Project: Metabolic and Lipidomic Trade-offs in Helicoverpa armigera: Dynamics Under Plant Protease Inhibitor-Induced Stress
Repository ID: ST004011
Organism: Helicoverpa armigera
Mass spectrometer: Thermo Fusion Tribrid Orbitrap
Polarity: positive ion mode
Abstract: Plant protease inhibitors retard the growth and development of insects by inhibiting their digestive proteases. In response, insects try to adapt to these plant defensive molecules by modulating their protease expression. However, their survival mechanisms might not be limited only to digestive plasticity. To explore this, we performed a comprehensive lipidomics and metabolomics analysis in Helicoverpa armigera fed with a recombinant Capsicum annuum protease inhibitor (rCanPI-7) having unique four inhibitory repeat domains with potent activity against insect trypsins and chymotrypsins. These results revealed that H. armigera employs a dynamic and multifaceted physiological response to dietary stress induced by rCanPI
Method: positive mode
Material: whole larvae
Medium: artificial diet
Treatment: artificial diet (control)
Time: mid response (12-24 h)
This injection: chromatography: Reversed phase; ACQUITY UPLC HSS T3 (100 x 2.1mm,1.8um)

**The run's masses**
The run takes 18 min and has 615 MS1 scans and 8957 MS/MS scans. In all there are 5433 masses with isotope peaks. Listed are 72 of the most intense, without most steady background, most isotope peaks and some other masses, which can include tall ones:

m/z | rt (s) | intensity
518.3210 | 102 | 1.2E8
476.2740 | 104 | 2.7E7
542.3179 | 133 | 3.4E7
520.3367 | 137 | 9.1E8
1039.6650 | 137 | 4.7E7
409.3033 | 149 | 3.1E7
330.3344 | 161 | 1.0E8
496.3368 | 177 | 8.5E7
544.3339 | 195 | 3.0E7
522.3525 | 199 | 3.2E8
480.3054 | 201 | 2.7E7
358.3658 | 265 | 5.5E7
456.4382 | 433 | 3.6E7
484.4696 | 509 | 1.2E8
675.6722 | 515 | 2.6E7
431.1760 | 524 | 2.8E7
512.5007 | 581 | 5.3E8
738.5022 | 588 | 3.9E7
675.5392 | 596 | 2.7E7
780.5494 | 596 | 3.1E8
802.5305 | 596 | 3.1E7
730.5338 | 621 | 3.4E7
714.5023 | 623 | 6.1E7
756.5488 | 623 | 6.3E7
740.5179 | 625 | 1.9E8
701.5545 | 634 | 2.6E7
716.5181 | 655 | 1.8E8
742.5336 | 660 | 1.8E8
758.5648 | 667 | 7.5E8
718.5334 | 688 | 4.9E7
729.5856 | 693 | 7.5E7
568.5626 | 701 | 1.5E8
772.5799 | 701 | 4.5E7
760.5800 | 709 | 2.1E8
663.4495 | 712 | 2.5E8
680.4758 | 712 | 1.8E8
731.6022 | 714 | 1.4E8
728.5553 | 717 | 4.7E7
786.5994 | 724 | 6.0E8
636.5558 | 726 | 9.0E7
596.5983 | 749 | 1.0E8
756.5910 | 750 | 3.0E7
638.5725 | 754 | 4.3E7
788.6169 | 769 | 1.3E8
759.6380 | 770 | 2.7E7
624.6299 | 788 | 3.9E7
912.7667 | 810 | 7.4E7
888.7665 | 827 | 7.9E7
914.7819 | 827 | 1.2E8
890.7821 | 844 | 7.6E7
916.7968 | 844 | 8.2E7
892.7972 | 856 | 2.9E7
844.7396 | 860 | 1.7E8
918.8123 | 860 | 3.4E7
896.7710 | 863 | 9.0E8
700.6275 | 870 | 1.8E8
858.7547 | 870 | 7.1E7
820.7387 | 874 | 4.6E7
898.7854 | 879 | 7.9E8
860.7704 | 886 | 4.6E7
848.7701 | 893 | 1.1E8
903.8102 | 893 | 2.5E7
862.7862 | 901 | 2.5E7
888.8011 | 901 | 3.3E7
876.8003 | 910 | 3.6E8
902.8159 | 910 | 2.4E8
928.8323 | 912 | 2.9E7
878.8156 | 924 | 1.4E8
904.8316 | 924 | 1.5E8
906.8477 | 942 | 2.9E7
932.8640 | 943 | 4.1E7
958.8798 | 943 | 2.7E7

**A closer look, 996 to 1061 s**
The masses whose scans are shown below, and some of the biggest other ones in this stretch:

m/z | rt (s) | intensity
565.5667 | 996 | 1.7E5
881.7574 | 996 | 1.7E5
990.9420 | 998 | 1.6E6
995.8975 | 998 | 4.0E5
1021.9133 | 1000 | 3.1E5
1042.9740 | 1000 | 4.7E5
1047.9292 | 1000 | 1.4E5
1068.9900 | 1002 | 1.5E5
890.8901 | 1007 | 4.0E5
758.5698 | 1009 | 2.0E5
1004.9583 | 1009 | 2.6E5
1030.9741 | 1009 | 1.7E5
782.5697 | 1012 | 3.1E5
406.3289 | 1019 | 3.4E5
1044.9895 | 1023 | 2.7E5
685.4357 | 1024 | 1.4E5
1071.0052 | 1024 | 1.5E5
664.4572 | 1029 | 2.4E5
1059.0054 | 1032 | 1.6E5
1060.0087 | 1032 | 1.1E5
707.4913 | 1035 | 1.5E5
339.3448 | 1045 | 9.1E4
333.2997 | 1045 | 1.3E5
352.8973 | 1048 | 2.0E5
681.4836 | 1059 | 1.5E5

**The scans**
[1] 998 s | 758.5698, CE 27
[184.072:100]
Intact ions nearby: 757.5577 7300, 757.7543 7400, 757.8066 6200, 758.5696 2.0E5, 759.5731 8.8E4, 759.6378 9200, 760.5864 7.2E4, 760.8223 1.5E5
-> Level 3: PC 34:2 | C42H80NO8P | [M+H]+. Sum composition; the individual chains are not resolved.
Assigned peaks: 184.072 C5H15NO4P+

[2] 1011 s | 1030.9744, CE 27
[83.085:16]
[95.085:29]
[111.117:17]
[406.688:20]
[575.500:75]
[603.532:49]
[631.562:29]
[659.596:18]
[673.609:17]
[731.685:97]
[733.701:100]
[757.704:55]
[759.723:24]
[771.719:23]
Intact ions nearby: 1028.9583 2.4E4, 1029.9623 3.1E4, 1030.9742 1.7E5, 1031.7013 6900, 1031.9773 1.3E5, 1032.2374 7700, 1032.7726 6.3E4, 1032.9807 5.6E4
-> Tentative composition C66H128NO6+.
Assigned peaks: 771.719 C51H95O4+; 759.723 C50H95O4+; 757.704 C50H93O4+; 733.701 C48H93O4+; 731.685 C48H91O4+; 673.609 C44H81O4+; 659.596 C43H79O4+; 631.562 C41H75O4+; 603.532 C39H71O4+; 575.500 C37H67O4+; 111.117 C8H15+; 95.085 C7H11+; 83.085 C6H11+

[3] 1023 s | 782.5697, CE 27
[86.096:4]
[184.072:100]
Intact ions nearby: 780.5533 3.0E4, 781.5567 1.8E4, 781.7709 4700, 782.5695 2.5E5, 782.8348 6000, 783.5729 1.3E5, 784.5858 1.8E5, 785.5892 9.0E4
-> [M+H]+ of PC 36:4, C44H80NO8P.
Assigned peaks: 184.072 C5H15NO4P+

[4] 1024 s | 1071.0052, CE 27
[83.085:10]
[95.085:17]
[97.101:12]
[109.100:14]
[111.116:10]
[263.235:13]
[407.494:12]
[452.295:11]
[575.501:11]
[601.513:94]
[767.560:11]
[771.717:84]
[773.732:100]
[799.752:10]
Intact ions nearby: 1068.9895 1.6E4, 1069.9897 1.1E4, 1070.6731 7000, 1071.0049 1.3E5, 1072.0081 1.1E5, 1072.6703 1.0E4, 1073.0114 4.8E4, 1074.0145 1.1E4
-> Likely formula C69H128O6 ([M+NH4]+, ion C69H132NO6+).
Assigned peaks: 799.752 C53H99O4+; 773.732 C51H97O4+; 771.717 C51H95O4+; 601.513 C39H69O4+; 263.235 C18H31O+; 111.116 C8H15+; 109.100 C8H13+; 97.101 C7H13+; 95.085 C7H11+; 83.085 C6H11+

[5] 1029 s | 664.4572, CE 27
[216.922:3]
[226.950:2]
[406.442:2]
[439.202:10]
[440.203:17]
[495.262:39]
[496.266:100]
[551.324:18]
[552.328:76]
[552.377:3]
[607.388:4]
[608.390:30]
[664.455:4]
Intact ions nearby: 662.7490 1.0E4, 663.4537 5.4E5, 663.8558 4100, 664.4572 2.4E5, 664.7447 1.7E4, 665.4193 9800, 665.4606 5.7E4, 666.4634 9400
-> [M+H]+ of C42H63O4P, probably Tris(2,4-di-tert-butylphenyl)phosphate, CC(C)(C)c1ccc(OP(=O)(Oc2ccc(C(C)(C)C)cc2C(C)(C)C)Oc2ccc(C(C)(C)C)cc2C(C)(C)C)c(C(C)(C)C)c1. What was isolated is the M+1 isotope of that ion.

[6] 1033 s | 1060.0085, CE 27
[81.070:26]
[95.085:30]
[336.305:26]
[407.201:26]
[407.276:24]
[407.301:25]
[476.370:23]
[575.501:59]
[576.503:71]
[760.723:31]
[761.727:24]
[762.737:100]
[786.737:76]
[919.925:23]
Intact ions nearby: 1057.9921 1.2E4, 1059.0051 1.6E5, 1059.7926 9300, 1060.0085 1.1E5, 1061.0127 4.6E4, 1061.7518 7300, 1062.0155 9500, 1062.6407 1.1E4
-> The ion is C68H132NO6+. Likely class: Glycerolipids. What was isolated is the M+1 isotope of that ion.

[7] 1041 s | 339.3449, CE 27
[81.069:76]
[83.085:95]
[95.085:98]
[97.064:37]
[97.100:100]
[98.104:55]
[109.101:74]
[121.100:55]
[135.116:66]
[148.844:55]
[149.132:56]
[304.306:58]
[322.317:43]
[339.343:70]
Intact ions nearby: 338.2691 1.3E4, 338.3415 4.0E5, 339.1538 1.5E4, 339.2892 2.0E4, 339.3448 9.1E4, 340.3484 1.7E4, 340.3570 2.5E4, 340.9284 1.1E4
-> Tentatively the lipid FA 22:1 amide (C22H43NO, [M+H]+). What was isolated is the M+1 isotope of that ion.

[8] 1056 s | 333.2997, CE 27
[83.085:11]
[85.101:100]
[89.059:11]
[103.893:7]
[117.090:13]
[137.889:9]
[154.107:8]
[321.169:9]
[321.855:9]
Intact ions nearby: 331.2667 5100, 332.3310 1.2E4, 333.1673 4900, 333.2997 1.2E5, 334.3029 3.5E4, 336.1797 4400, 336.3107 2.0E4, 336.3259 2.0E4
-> Likely formula C19H40O4 ([M+H]+, ion C19H41O4+).
Ranked candidates for C19H40O4 [M+H]+: 0.26 1-[1-(1-decoxypropan-2-yloxy)propan-2-yloxy]propan-2-ol, CCCCCCCCCCOCC(C)OCC(C)OCC(C)O; 0.11 2-[2-(2-tridecoxyethoxy)ethoxy]ethanol, CCCCCCCCCCCCCOCCOCCOCCO; 0.03 CC(CO)OCC(C)OCC(C)OC(C)(C)C(C)CC(C)(C)C; 0.60 other
Assigned peaks: 117.090 C6H13O2+; 85.101 C6H13+; 83.085 C6H11+

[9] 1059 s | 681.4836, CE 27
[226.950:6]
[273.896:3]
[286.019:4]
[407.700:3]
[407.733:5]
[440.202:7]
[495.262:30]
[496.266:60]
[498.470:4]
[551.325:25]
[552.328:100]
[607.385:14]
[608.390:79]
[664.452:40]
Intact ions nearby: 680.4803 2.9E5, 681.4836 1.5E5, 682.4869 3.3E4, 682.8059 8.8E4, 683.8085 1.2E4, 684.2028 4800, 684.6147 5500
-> Tentative composition C42H67NO4P+. Likely class: Organic phosphoric acids and derivatives. What was isolated is the M+1 isotope of that ion.

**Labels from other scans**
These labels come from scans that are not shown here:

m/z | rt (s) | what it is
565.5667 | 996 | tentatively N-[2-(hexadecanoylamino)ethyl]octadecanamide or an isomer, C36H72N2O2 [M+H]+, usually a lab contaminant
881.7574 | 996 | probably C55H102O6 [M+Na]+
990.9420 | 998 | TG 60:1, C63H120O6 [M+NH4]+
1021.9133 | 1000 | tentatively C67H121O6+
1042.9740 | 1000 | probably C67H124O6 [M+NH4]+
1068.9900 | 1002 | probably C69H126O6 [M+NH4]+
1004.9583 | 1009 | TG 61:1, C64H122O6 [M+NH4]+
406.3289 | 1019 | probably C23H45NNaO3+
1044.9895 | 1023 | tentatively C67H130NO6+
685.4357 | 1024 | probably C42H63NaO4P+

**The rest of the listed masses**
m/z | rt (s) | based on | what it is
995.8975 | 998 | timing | probably [M+Na]+ of the molecule that gives 990.9420 (TG 60:1)
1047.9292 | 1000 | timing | probably [M+Na]+ of the molecule that gives 1042.9740 (C67H124O6)
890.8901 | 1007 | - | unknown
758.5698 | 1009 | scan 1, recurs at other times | PC 34:2, C42H80NO8P [M+H]+ (perhaps background, or a peak's tail)
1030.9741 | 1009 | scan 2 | tentatively C66H128NO6+
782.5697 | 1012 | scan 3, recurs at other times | PC 36:4, C44H80NO8P [M+H]+ (perhaps background, or a peak's tail)
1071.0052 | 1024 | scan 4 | probably C69H128O6 [M+NH4]+
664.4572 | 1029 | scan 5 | perhaps an isotope peak of C42H64O4P+
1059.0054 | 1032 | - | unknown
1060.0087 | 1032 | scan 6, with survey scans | probably an isotope peak of 1059.0054
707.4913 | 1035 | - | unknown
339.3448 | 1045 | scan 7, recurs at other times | perhaps an isotope peak of C22H44NO+ (perhaps background, or a peak's tail)
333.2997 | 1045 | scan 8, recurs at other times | probably C19H40O4 [M+H]+ (perhaps background, or a peak's tail)
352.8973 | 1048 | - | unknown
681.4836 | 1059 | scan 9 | perhaps an isotope peak of C42H67NO4P+

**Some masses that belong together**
- At 998 s, 2 masses probably come from one molecule, TG 60:1 (C63H120O6): 990.9420 [M+NH4]+ and 995.8975 [M+Na]+.
- At 1000 s, 2 masses probably come from one molecule, C67H124O6: 1042.9740 [M+NH4]+ and 1047.9292 [M+Na]+.